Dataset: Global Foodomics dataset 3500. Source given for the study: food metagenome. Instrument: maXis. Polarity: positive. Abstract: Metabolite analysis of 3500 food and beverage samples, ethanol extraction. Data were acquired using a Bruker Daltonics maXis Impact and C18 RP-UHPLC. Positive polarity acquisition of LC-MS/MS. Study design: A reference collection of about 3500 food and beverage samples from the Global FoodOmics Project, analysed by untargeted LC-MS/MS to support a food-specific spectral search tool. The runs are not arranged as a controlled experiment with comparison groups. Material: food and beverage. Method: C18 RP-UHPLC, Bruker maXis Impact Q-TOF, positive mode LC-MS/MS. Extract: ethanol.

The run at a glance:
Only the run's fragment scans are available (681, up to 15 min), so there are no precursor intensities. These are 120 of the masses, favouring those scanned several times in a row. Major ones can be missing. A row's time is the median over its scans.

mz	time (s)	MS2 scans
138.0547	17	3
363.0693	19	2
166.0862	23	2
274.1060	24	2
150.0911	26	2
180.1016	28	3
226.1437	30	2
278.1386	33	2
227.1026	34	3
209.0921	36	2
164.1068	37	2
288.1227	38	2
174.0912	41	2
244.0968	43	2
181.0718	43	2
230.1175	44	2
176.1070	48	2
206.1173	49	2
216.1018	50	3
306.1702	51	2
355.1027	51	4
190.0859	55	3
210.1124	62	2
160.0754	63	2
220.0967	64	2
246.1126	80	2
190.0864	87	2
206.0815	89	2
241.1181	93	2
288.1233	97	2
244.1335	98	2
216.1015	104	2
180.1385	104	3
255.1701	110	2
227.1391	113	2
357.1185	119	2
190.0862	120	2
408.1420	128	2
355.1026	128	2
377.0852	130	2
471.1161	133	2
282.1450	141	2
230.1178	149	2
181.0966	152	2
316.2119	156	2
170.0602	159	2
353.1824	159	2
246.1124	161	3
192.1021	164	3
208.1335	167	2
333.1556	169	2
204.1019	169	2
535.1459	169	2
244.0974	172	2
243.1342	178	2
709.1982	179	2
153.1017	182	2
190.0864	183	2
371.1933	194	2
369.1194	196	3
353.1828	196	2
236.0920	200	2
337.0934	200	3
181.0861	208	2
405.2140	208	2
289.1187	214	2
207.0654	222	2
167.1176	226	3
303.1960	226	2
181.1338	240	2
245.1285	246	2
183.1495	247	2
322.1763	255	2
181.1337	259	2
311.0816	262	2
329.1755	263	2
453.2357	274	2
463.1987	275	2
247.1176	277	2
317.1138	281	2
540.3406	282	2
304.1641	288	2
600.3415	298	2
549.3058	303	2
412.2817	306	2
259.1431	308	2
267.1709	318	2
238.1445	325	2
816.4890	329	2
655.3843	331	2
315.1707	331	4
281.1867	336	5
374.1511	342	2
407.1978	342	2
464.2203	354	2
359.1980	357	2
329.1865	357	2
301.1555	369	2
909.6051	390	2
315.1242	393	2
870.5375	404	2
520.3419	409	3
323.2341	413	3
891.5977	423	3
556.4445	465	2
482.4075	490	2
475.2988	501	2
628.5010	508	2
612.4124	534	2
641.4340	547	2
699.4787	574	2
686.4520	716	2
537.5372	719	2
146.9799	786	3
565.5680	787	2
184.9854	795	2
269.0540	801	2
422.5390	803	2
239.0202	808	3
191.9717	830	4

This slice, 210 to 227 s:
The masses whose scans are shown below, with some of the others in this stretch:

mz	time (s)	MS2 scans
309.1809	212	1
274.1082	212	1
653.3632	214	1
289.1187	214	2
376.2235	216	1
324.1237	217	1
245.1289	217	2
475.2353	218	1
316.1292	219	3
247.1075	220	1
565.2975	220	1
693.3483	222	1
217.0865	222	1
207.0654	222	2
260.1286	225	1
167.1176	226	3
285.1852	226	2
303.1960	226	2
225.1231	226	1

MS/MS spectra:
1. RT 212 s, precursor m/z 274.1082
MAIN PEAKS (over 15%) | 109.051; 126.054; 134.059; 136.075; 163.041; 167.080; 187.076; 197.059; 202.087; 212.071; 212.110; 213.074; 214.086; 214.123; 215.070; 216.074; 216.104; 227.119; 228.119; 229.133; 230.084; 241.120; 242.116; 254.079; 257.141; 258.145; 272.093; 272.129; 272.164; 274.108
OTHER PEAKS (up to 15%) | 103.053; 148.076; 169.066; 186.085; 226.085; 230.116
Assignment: Ion formula probably C15H16NO4+.

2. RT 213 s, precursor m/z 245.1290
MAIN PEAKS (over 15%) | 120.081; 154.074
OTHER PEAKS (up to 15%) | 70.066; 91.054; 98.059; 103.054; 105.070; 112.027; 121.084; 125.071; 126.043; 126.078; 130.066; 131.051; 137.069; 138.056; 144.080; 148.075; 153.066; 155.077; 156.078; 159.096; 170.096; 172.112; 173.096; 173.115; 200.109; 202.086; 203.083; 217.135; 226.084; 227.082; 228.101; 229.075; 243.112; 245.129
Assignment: Ion formula C14H17N2O2+; adduct and structure open. Class: Carboxylic acids and derivatives.
Assigned peaks:
- 245.129 = C14H17N2O2+ (precursor)
- 217.135 = C13H17N2O+ (loss of CO)
- 172.112 = C12H14N+ (loss of C2H3NO2)
- 154.074 = C7H10N2O2+•
- 153.066 = C7H9N2O2+ (loss of C7H8)
- 148.075 = C9H10NO+ (loss of C5H7NO)
- 120.081 = C8H10N+ (loss of C6H7NO2)
- 103.054 = C8H7+ (loss of C6H10N2O2)
- 70.066 = C4H8N+ (loss of C10H9NO2)

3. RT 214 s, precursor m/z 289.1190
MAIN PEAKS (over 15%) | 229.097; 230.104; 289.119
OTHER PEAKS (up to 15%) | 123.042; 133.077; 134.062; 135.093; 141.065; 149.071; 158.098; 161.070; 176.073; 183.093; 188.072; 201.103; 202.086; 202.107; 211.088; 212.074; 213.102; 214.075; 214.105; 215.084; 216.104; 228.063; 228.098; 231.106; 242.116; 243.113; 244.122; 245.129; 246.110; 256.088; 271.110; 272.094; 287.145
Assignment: Ion C15H17N2O4+, likely [M+H]+ of C15H16N2O4; structure open.
Assigned peaks:
- 289.119 = C15H17N2O4+ (precursor)
- 245.129 = C14H17N2O2+ (loss of CO2)
- 243.113 = C14H15N2O2+ (loss of CH2O2)
- 230.104 = C13H14N2O2+•
- 229.097 = C13H13N2O2+ (loss of C2H4O2)
- 213.102 = C13H13N2O+ (loss of C2H4O3)

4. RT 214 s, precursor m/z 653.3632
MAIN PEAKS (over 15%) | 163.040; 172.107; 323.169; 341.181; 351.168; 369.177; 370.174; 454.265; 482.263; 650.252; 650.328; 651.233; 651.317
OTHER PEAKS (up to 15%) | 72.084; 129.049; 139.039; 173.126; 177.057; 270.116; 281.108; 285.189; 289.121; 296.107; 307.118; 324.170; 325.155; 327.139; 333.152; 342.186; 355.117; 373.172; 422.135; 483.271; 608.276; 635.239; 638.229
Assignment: Small ions: 172.107 C7H14N3O2+, 139.039 C7H7O3+.

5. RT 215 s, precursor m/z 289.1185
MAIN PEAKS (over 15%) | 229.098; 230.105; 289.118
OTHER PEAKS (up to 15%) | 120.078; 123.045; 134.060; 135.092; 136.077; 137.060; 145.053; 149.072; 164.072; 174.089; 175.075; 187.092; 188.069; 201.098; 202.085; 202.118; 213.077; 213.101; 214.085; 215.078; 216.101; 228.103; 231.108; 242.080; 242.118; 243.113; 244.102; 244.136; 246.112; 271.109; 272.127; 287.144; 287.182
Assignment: Ion C15H17N2O4+, likely [M+H]+ of C15H16N2O4; structure open.
Assigned peaks:
- 289.118 = C15H17N2O4+ (precursor)
- 271.109 = C15H15N2O3+ (loss of H2O)
- 246.112 = C14H16NO3+ (loss of HNCO)
- 243.113 = C14H15N2O2+ (loss of CH2O2)
- 242.080 = C14H12NO3+ (loss of CH5NO)
- 230.105 = C13H14N2O2+•
- 229.098 = C13H13N2O2+ (loss of C2H4O2)
- 216.101 = C13H14NO2+ (loss of C2H3NO2)
- 214.085 = C13H12NO2+ (loss of C2H5NO2)
- 202.085 = C12H12NO2+ (loss of C3H5NO2)
- 188.069 = C11H10NO2+ (loss of C4H7NO2)
- 175.075 = C11H11O2+ (loss of C4H6N2O2)
- 137.060 = C8H9O2+ (loss of C7H8N2O2)
- 135.092 = C8H11N2+ (loss of C7H6O4)
- 134.060 = C8H8NO+ (loss of C7H9NO3)
- 123.045 = C7H7O2+ (loss of C8H10N2O2)

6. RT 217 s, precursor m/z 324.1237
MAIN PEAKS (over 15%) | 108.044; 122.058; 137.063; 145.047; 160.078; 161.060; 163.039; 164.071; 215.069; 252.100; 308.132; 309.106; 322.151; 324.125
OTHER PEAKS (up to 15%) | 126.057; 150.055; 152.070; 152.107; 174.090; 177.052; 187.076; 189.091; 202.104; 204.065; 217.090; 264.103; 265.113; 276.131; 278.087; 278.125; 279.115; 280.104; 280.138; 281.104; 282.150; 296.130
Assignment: Ion formula probably C19H18NO4+.

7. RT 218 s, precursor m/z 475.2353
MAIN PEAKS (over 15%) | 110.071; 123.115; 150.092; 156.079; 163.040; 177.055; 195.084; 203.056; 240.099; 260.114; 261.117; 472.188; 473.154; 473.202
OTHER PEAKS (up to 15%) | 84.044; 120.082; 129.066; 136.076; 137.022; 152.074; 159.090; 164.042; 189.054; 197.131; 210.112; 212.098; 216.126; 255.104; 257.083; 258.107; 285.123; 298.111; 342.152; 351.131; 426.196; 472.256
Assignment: Small ions: 150.092 C9H12NO+, 136.076 C8H10NO+, 110.071 C5H8N3+, 84.044 C4H6NO+. Often a marker: 110.071 (histidine immonium); isomers are possible.

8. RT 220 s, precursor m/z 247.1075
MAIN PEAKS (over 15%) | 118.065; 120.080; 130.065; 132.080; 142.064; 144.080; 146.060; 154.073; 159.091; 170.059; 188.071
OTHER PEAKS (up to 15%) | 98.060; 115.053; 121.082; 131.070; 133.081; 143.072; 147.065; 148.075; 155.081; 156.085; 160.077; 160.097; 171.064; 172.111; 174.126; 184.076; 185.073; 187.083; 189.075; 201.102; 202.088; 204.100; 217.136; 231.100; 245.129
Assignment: Ion formula probably C13H15N2O3+. This ion alone may not settle the call.
Assigned peaks:
- 201.102 = C12H13N2O+ (loss of CH2O2)
- 188.071 = C11H10NO2+ (loss of C2H5NO)
- 184.076 = C12H10NO+ (loss of CH5NO2)
- 170.059 = C11H8NO+ (loss of C2H7NO2)
- 159.091 = C10H11N2+ (loss of C3H4O3)
- 155.081 = C7H11N2O2+ (loss of C6H4O)
- 154.073 = C7H10N2O2+•
- 148.075 = C9H10NO+ (loss of C4H5NO2)
- 146.060 = C9H8NO+ (loss of C4H7NO2)
- 144.080 = C10H10N+ (loss of C3H5NO3)
- 143.072 = C10H9N+•
- 142.064 = C10H8N+ (loss of C3H7NO3)
- 132.080 = C9H10N+ (loss of C4H5NO3)
- 130.065 = C9H8N+ (loss of C4H7NO3)
- 120.080 = C8H10N+ (loss of C5H5NO3)
- 118.065 = C8H8N+ (loss of C5H7NO3)
- 115.053 = C9H7+ (loss of C4H8N2O3)
- 98.060 = C5H8NO+ (loss of C8H7NO2)

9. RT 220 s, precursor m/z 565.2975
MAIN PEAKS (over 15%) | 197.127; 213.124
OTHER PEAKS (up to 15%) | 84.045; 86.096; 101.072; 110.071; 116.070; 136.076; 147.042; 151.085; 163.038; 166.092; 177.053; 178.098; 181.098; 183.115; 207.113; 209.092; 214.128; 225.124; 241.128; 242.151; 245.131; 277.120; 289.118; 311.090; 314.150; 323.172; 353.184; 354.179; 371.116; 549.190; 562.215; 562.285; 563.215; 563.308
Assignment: Ion C26H41N6O8+, likely [M+H]+ of C26H40N6O8; structure open.
Candidates for C26H40N6O8 [M+H]+, with the chance of each:
- CCC(C)C(NC(=O)C1CCC(=O)N1)C(=O)NC(CCC(N)=O)C(=O)N1CCCC1C(=O)N1CCCC1C(=O)O (in silico), p=0.06
- CC(C)CC(NC(=O)C1CCC(=O)N1)C(=O)NC(CCC(N)=O)C(=O)N1CCCC1C(=O)N1CCCC1C(=O)O (in silico), p=0.04
- not listed, p=0.90
Assigned peaks:
- 314.150 = C17H20N3O3+
- 242.151 = C11H20N3O3+
- 225.124 = C11H17N2O3+
- 213.124 = C10H17N2O3+
- 209.092 = C10H13N2O3+
- 197.127 = C10H17N2O2+
- 178.098 = C9H12N3O+
- 163.038 = C9H7O3+
- 136.076 = C8H10NO+
- 116.070 = C5H10NO2+
- 110.071 = C5H8N3+
- 101.072 = C4H9N2O+
- 86.096 = C5H12N+
- 84.045 = C4H6NO+

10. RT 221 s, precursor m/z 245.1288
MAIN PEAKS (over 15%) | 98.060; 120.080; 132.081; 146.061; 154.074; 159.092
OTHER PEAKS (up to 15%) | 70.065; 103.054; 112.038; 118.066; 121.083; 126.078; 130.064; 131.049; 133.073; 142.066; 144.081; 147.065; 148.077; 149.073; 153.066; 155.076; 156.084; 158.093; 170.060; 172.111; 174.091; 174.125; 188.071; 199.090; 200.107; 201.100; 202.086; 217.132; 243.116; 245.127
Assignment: Ion formula C14H17N2O2+; adduct and structure open. Class: Carboxylic acids and derivatives.
Assigned peaks:
- 245.127 = C14H17N2O2+ (precursor)
- 217.132 = C13H17N2O+ (loss of CO)
- 202.086 = C12H12NO2+ (loss of C2H5N)
- 200.107 = C13H14NO+ (loss of CH3NO)
- 188.071 = C11H10NO2+ (loss of C3H7N)
- 172.111 = C12H14N+ (loss of C2H3NO2)
- 170.060 = C11H8NO+ (loss of C3H9NO)
- 159.092 = C10H11N2+ (loss of C4H6O2)
- 154.074 = C7H10N2O2+•
- 153.066 = C7H9N2O2+ (loss of C7H8)
- 144.081 = C10H10N+ (loss of C4H7NO2)
- 142.066 = C10H8N+ (loss of C4H9NO2)
- 132.081 = C9H10N+ (loss of C5H7NO2)
- 131.049 = C9H7O+ (loss of C5H10N2O)
- 130.064 = C9H8N+ (loss of C5H9NO2)
- 120.080 = C8H10N+ (loss of C6H7NO2)
- 118.066 = C8H8N+ (loss of C6H9NO2)
- 103.054 = C8H7+ (loss of C6H10N2O2)
- 98.060 = C5H8NO+ (loss of C9H9NO)
- 70.065 = C4H8N+ (loss of C10H9NO2)

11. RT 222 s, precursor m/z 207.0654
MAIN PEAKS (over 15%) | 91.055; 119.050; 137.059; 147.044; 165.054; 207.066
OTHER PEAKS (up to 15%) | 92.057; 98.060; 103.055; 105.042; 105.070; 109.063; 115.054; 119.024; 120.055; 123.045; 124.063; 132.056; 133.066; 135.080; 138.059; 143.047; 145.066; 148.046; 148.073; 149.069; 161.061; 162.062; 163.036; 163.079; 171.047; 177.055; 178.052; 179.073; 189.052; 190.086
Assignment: Ion formula C11H11O4+; adduct and structure open.
Assigned peaks:
- 207.066 = C11H11O4+ (precursor)
- 177.055 = C10H9O3+ (loss of CH2O)
- 165.054 = C9H9O3+ (loss of C2H2O)
- 147.044 = C9H7O2+ (loss of C2H4O2)
- 137.059 = C8H9O2+ (loss of C3H2O2)
- 133.066 = C9H9O+ (loss of C2H2O3)
- 123.045 = C7H7O2+ (loss of C4H4O2)
- 119.050 = C8H7O+ (loss of C3H4O3)
- 115.054 = C9H7+ (loss of C2H4O4)
- 105.070 = C8H9+ (loss of C3H2O4)
- 91.055 = C7H7+ (loss of C4H4O4)

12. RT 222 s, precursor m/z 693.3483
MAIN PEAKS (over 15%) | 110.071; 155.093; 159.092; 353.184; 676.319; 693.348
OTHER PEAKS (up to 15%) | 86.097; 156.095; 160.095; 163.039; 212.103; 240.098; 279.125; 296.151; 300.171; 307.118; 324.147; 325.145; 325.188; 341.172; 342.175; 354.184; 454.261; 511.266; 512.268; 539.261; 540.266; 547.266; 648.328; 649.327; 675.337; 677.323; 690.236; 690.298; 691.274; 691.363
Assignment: Ion C33H45N10O7+, likely [M+H]+ of C33H44N10O7; structure open.
Assigned peaks:
- 693.348 = C33H45N10O7+ (precursor)
- 676.319 = C33H42N9O7+ (loss of NH3)
- 648.328 = C32H42N9O6+ (loss of CH3NO)
- 539.261 = C27H35N6O6+ (loss of C6H10N4O)
- 300.171 = C17H22N3O2+
- 279.125 = C16H15N4O+
- 212.103 = C9H14N3O3+
- 163.039 = C9H7O3+
- 159.092 = C10H11N2+
- 155.093 = C6H11N4O+
- 110.071 = C5H8N3+
- 86.097 = C5H12N+

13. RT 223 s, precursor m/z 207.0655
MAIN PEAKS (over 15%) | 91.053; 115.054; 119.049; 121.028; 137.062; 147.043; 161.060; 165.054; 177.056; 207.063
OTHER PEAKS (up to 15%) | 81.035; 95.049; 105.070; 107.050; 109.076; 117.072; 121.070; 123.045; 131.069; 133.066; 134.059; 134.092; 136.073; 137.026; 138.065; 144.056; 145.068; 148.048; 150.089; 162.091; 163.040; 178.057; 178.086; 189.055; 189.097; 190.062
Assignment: Ion formula C11H11O4+; adduct and structure open.
Assigned peaks:
- 207.063 = C11H11O4+ (precursor)
- 190.062 = C11H10O3+•
- 189.055 = C11H9O3+ (loss of H2O)
- 165.054 = C9H9O3+ (loss of C2H2O)
- 163.040 = C9H7O3+ (loss of C2H4O)
- 161.060 = C10H9O2+ (loss of CH2O2)
- 147.043 = C9H7O2+ (loss of C2H4O2)
- 121.028 = C7H5O2+ (loss of C4H6O2)
- 119.049 = C8H7O+ (loss of C3H4O3)
- 115.054 = C9H7+ (loss of C2H4O4)
- 107.050 = C7H7O+ (loss of C4H4O3)
- 105.070 = C8H9+ (loss of C3H2O4)
- 95.049 = C6H7O+ (loss of C5H4O3)

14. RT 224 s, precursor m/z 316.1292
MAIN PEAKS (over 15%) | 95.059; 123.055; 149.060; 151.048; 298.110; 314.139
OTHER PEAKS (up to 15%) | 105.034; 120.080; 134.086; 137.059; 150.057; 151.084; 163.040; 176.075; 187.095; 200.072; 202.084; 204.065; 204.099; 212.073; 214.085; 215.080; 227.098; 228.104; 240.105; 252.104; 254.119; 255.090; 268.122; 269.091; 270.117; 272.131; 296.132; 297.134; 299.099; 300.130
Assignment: Ion C16H18N3O4+, likely [M+H]+ of C16H17N3O4; structure open.

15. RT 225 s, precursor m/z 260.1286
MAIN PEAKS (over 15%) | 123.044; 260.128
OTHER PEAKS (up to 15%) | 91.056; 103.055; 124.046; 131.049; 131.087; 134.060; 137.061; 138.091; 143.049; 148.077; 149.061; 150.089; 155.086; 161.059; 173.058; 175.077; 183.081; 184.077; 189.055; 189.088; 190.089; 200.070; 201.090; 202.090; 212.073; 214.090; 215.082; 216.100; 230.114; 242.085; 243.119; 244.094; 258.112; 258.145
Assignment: Ion formula C15H18NO3+; adduct and structure open.
Assigned peaks:
- 260.128 = C15H18NO3+ (precursor)
- 201.090 = C13H13O2+ (loss of C2H5NO)
- 200.070 = C12H10NO2+ (loss of C3H8O)
- 189.055 = C11H9O3+ (loss of C4H9N)
- 183.081 = C13H11O+ (loss of C2H7NO2)
- 161.059 = C10H9O2+ (loss of C5H9NO)
- 155.086 = C12H11+ (loss of C3H7NO3)
- 149.061 = C9H9O2+ (loss of C6H9NO)
- 143.049 = C10H7O+ (loss of C5H11NO2)
- 138.091 = C8H12NO+ (loss of C7H6O2)
- 134.060 = C8H8NO+ (loss of C7H10O2)
- 131.049 = C9H7O+ (loss of C6H11NO2)
- 123.044 = C7H7O2+ (loss of C8H11NO)
- 103.055 = C8H7+ (loss of C7H11NO3)

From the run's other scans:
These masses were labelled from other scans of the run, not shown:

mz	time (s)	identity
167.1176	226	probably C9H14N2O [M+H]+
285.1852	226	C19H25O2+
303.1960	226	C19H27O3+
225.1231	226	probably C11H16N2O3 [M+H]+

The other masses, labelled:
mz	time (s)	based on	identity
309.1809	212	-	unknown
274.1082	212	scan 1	tentatively C15H16NO4+
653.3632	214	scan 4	unknown
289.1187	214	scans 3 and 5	probably C15H16N2O4 [M+H]+
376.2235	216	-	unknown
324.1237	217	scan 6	tentatively C19H18NO4+
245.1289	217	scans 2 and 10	C14H17N2O2+
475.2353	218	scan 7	unknown
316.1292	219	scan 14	probably C16H17N3O4 [M+H]+
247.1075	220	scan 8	tentatively C13H15N2O3+
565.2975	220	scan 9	probably C26H40N6O8 [M+H]+
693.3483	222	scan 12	probably C33H44N10O7 [M+H]+
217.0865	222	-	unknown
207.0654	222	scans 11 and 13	C11H11O4+
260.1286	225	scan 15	C15H18NO3+